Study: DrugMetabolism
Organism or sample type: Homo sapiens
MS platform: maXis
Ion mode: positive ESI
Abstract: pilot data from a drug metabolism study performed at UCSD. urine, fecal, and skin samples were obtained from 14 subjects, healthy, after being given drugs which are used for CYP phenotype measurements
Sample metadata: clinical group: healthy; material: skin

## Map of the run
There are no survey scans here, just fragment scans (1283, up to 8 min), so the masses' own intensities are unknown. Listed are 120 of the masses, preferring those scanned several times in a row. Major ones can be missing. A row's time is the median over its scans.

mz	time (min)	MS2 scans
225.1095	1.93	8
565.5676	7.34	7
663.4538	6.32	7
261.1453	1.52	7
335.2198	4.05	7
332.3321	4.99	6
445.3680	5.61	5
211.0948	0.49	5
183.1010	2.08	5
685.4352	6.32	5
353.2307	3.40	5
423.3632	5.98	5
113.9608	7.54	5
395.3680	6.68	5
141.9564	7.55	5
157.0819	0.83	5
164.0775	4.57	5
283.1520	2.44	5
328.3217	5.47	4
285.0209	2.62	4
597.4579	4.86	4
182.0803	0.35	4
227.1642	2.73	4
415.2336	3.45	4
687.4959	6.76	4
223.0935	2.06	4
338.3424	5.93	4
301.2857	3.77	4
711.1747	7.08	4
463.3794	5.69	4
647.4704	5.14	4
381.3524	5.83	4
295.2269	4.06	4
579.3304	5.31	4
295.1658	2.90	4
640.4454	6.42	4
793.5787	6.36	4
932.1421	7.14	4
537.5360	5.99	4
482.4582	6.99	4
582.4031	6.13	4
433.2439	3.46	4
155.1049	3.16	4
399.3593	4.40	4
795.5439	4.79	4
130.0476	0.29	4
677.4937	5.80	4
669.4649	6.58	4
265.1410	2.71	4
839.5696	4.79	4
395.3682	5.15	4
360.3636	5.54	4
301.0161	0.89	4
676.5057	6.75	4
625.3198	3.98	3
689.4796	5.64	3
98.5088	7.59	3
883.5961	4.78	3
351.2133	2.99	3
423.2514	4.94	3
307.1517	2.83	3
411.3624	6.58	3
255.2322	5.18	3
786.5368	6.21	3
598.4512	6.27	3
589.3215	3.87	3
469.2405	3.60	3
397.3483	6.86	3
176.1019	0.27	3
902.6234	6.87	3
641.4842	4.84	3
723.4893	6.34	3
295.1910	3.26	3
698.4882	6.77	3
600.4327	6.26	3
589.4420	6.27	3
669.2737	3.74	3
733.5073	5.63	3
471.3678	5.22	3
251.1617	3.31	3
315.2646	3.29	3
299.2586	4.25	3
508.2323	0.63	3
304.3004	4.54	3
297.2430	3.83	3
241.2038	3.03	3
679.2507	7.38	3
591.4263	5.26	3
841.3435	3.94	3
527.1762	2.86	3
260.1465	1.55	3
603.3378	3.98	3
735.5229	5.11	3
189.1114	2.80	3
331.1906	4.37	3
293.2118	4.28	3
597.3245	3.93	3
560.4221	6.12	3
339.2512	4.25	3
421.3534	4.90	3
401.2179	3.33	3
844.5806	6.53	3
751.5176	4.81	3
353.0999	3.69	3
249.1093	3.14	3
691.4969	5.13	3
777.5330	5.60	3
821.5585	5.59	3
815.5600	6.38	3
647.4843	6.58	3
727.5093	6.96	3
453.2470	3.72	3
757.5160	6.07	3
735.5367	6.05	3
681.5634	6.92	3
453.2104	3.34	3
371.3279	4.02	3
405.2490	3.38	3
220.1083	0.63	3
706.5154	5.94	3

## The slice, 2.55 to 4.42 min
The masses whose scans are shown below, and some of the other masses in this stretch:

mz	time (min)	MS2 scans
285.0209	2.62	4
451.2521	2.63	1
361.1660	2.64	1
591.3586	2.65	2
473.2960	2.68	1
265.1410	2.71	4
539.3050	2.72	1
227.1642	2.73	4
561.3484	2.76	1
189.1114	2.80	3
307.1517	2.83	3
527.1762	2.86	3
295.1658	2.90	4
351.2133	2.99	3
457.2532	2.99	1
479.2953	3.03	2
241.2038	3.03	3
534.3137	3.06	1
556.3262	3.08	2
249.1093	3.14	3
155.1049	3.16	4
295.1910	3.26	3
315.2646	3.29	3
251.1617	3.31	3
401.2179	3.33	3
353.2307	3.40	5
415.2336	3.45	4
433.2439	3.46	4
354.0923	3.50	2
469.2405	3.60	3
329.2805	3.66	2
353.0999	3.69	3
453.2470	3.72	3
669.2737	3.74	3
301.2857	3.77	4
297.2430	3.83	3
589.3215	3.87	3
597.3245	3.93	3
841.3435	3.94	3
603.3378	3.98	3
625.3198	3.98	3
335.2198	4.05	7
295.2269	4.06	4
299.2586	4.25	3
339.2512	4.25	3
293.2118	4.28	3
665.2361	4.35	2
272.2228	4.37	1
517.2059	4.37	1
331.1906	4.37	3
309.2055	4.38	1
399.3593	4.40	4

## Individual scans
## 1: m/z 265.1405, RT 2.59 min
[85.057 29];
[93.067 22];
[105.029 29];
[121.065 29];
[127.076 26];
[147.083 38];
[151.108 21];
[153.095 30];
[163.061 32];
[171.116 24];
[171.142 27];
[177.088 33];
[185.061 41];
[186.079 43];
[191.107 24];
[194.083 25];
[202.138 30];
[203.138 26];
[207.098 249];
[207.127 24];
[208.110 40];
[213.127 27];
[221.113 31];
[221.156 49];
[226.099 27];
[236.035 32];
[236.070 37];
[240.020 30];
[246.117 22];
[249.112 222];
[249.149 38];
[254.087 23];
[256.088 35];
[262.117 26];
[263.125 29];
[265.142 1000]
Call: Composition C15H21O4+; not identified further. This scan alone may not settle the call.

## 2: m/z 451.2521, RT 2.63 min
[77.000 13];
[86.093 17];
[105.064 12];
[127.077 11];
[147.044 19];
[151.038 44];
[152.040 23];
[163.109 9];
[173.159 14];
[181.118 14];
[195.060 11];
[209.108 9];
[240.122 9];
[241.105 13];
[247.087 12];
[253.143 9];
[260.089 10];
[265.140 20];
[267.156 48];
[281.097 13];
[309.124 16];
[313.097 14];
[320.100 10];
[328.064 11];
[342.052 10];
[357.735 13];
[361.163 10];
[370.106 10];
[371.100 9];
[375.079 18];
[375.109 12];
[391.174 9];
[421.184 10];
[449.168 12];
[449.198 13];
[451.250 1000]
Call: Ion C20H36N4NaO6+, likely [2M+Na]+ of C10H18N2O3; structure open. Another ion of the same compound would help confirm this.
Assigned peaks: 451.250: C20H36N4NaO6+ (precursor); 361.163: C18H26NaO6+ (C2H10N4 lost); 281.097: C12H18NaO6+; 253.143: C14H21O4+; 209.108: C14H13N2+; 163.109: C9H16NaO+; 151.038: C8H7O3+; 147.044: C9H7O2+; 105.064: C3H9N2O2+; 77.000: C3H2NaO+

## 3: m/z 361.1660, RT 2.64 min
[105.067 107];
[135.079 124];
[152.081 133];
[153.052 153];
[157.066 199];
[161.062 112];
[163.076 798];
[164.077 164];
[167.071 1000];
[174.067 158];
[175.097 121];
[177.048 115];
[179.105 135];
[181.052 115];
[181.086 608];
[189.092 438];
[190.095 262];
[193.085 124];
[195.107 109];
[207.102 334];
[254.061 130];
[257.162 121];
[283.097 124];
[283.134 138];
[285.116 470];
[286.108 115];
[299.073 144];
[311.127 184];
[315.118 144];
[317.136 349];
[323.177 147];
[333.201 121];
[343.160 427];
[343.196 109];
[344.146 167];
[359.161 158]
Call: Best ion formula, uncertain: C20H25O6+.
Assigned peaks: 317.136: C18H21O5+ (C2H4O lost); 315.118: C18H19O5+ (C2H6O lost); 311.127: C19H19O4+; 283.134: C18H19O3+ (C2H6O3 lost); 283.097: C17H15O4+; 207.102: C12H15O3+; 193.085: C11H13O3+; 189.092: C12H13O2+; 181.086: C10H13O3+; 179.105: C11H15O2+; 175.097: C8H15O4+; 167.071: C9H11O3+; 163.076: C10H11O2+; 135.079: C9H11O+

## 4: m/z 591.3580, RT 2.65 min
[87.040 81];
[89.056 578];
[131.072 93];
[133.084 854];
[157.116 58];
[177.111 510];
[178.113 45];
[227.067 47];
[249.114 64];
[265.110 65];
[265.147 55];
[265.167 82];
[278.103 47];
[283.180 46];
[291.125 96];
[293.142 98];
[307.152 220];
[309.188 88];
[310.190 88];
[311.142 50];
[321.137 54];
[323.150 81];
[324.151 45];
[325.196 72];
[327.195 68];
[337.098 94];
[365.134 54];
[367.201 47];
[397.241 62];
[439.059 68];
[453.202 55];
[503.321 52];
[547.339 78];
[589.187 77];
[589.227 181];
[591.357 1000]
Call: [M+H]+ of C26H54O14, probably HO-PEG13-OH, OCCOCCOCCOCCOCCOCCOCCOCCOCCOCCOCCOCCOCCO. Class: Organooxygen compounds.
Assigned peaks: 591.357: C26H55O14+ (precursor); 397.241: C18H37O9+ (*CCOCCOCCOCCOCCOCCOCCOCCOCCO); 337.098: C9H21O13+; 323.150: C17H23O6+; 309.188: C14H29O7+ (*CCOCCOCCOCCOCCOCCOCCO); 307.152: C17H23O5+; 227.067: C14H11O3+; 177.111: C8H17O4+ (*CCOCCOCCOCCO); 133.084: C6H13O3+ (*CCOCCOCCO)
Structure candidates for C26H54O14 [M+H]+, most likely first: 83% HO-PEG13-OH, OCCOCCOCCOCCOCCOCCOCCOCCOCCOCCOCCOCCOCCO; 17% other

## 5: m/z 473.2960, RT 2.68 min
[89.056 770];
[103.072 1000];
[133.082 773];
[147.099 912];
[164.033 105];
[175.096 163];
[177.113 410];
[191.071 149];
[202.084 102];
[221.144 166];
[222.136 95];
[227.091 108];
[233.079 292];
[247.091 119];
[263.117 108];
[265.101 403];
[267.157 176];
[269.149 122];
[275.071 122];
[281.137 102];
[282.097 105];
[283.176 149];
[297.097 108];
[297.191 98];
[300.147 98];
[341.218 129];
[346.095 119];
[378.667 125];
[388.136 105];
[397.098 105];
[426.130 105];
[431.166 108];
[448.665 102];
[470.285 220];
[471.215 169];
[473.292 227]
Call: Ion C21H45O11+, likely [M+H]+ of C21H44O11; structure open. Some main peaks are unassigned, so the spectrum may be mixed.

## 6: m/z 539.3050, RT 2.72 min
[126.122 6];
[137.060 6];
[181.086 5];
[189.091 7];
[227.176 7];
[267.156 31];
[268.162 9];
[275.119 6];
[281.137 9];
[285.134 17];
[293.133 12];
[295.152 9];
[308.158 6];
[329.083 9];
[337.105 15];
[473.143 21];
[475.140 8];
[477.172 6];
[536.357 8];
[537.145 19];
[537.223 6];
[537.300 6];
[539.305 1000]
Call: [2M+Na]+ of C12H22N2O4; a weak lead is Gln-C7:0, CCCCCCC(=O)NC(CCC(N)=O)C(=O)O or something close to it. Another ion of the same compound would help confirm this.
Assigned peaks: 189.091: C12H13O2+; 181.086: C10H13O3+; 137.060: C8H9O2+

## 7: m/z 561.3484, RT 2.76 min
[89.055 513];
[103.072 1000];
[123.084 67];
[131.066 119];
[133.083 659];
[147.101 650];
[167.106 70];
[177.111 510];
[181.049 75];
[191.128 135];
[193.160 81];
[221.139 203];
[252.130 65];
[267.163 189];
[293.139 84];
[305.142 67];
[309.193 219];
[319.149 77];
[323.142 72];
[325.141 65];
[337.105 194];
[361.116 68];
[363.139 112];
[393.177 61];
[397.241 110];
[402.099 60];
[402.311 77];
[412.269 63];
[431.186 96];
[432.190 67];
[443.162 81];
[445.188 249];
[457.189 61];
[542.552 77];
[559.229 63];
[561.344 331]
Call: Ion C25H53O13+, likely [M+H]+ of C25H52O13; structure open. Some main peaks are unassigned, so the spectrum may be mixed.

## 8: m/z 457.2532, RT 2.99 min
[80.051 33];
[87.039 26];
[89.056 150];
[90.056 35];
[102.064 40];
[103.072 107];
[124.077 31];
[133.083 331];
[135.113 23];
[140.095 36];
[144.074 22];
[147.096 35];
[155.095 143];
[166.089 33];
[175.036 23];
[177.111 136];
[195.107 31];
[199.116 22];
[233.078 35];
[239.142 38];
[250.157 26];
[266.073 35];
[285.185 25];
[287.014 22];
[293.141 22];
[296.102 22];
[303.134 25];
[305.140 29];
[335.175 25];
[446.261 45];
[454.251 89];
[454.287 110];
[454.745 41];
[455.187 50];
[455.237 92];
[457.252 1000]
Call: Fragments with one fitting formula: 102.064 C3H8N3O+, 90.056 C3H8NO2+, 80.051 C5H6N+. Formula: undetermined. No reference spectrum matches.

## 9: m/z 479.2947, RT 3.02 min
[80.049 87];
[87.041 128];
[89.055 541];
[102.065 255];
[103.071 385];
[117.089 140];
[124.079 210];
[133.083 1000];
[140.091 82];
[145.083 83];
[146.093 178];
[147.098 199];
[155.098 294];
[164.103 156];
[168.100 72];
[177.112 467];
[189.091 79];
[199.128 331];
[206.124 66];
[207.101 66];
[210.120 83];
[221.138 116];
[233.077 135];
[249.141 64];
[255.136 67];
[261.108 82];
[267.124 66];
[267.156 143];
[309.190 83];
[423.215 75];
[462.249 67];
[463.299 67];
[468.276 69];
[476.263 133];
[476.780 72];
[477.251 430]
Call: Fragments with one fitting formula: 140.091 C5H10N5+, 80.049 C5H6N+. Formula: undetermined. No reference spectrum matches.

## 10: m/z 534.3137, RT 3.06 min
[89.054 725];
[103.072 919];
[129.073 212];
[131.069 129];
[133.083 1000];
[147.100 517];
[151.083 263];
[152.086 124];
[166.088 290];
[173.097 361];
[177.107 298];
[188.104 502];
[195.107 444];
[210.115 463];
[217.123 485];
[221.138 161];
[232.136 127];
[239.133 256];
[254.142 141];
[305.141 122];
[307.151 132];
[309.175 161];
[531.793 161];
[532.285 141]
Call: Best ion formula, uncertain: C26H48NO8S+. Another ion of the same compound would help confirm this.
Assigned peaks: 305.141: C14H25O5S+; 254.142: C10H24NO4S+; 232.136: C11H22NO2S+; 221.138: C10H21O5+; 210.115: C8H20NO3S+; 173.097: C12H13O+; 166.088: C6H16NO2S+; 147.100: C7H15O3+; 131.069: C6H11O3+; 129.073: C7H13S+

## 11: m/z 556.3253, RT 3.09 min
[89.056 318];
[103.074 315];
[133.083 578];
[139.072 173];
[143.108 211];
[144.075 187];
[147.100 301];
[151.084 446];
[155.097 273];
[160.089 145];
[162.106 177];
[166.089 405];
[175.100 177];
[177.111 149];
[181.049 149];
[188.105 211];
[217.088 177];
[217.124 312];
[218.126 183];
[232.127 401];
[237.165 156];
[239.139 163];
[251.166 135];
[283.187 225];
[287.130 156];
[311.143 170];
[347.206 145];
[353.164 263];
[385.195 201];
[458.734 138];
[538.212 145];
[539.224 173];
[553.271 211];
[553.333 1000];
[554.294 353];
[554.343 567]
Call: Fragments with one fitting formula: 144.075 C5H10N3O2+, 143.108 C8H15O2+. Formula: undetermined. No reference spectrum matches.

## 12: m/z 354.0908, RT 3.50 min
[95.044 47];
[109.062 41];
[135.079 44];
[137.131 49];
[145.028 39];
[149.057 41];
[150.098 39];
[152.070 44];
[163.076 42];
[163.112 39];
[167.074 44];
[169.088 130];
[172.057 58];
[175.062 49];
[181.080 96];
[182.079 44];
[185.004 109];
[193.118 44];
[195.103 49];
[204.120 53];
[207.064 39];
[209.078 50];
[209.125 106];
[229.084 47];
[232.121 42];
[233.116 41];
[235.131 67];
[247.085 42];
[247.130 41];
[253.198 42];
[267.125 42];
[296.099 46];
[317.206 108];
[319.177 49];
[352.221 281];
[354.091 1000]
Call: Best ion formula, uncertain: C18H16N3O3S+.

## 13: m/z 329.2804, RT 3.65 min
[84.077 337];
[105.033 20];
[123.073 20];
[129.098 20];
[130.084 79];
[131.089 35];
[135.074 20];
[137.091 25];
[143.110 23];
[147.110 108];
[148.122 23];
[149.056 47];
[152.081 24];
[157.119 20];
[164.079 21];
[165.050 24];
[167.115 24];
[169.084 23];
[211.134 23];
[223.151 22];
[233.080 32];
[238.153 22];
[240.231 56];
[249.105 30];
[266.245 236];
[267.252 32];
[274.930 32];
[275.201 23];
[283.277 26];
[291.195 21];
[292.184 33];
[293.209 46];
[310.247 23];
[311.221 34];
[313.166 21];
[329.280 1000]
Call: Best ion formula, uncertain: C18H37N2O3+.

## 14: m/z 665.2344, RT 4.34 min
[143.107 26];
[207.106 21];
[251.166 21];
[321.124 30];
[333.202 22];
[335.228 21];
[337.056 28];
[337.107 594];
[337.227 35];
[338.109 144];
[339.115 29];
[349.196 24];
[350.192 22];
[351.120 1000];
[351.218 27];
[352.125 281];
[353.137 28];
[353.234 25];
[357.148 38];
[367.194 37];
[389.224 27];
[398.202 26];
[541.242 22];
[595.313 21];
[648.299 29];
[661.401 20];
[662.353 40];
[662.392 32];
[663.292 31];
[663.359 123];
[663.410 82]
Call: Ranked ion formulas (unconfirmed): C39H37O10+ 0.11. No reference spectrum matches.

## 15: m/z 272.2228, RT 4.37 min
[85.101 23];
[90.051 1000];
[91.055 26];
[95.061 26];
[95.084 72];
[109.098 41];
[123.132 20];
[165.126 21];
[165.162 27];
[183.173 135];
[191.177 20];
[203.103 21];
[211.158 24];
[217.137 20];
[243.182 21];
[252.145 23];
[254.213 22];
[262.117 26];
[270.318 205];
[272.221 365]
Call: Composition C15H30NO3+; not identified further. This scan alone may not settle the call. Some main peaks are unassigned, so the spectrum may be mixed.

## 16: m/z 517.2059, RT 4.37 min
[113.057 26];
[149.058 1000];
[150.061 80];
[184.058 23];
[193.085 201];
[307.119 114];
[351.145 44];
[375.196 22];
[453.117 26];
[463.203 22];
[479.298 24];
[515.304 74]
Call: Best ion formula, uncertain: C27H33O10+.
Assigned peaks: 351.145: C18H23O7+; 307.119: C16H19O6+; 193.085: C11H13O3+; 149.058: C9H9O2+
Structure candidates for C27H32O10 [M+H]+, most likely first: 17% O=C(CCCC(=O)OCCOCCOC(=O)c1ccccc1)OCCOCCOC(=O)c1ccccc1 (in silico); 83% other

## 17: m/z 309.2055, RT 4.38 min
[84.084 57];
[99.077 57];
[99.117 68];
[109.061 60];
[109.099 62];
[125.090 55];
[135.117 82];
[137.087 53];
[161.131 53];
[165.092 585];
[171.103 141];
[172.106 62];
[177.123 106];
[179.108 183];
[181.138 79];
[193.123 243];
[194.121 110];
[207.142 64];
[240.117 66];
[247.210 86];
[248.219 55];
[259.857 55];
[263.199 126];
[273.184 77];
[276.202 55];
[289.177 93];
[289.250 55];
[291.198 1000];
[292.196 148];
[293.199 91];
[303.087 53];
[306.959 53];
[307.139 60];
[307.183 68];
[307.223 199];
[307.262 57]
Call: Best ion formula, uncertain: C18H29O4+.

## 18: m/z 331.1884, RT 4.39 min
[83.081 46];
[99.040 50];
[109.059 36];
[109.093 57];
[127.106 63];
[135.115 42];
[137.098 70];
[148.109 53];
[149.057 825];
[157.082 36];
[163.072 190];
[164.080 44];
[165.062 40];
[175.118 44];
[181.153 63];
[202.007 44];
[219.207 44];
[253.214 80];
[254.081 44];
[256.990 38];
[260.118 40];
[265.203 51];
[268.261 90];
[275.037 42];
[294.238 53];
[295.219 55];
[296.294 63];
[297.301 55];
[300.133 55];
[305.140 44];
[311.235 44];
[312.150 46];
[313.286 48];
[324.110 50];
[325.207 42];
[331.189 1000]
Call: Best ion formula, uncertain: C20H27O4+. This scan alone may not settle the call.
Assigned peaks: 331.189: C20H27O4+ (precursor); 149.057: C9H9O2+; 135.115: C10H15+

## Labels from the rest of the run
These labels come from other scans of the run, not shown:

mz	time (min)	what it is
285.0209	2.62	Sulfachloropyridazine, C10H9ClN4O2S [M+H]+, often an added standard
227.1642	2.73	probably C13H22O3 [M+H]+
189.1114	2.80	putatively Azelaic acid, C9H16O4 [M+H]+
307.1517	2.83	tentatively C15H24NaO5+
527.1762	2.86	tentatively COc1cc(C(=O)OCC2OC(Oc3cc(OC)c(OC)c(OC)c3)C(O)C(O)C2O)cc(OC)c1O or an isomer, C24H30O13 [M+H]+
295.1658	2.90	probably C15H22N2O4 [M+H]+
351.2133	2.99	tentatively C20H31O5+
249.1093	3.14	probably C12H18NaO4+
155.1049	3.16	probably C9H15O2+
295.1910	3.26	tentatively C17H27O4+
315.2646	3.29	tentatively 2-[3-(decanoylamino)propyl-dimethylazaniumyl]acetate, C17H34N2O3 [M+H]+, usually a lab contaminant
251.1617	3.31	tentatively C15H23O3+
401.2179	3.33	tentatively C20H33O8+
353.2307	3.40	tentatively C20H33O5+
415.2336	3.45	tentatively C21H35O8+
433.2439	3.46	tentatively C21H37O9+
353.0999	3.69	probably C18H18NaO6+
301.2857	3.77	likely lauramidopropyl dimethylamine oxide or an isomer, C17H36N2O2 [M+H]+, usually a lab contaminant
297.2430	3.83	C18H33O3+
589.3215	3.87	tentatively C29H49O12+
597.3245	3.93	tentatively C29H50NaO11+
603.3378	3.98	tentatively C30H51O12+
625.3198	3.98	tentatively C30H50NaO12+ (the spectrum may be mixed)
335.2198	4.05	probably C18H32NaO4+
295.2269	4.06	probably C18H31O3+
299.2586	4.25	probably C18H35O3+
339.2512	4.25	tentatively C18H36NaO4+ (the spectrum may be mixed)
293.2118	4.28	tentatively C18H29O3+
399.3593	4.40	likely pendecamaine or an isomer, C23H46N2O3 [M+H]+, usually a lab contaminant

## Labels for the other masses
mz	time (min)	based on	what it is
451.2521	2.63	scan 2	probably C10H18N2O3 [2M+Na]+
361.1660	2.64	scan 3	tentatively C20H25O6+
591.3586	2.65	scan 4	likely HO-PEG13-OH, C26H54O14 [M+H]+, usually a lab contaminant
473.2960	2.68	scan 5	probably C21H44O11 [M+H]+ (the spectrum may be mixed)
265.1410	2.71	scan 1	probably C15H21O4+
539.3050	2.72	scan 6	tentatively Gln-C7:0 or an isomer, C12H22N2O4 [2M+Na]+
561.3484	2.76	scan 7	probably C25H52O13 [M+H]+ (the spectrum may be mixed)
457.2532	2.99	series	likely a PEG-type polymer or detergent, one of a series 44.026 Da apart in neutral mass
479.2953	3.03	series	likely a PEG-type polymer or detergent, one of a series 44.026 Da apart in neutral mass
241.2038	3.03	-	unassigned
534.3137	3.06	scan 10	tentatively C26H48NO8S+, in a PEG-type series, so probably a contaminant
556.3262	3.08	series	likely a PEG-type polymer or detergent, one of a series 44.026 Da apart in neutral mass
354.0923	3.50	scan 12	tentatively C18H16N3O3S+
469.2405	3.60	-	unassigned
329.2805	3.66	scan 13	tentatively C18H37N2O3+
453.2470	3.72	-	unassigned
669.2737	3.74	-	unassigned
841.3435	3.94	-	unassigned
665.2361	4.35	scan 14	unassigned
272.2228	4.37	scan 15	probably C15H30NO3+ (the spectrum may be mixed)
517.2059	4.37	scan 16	tentatively C27H33O10+
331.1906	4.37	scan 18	tentatively C20H27O4+
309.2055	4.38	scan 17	tentatively C18H29O4+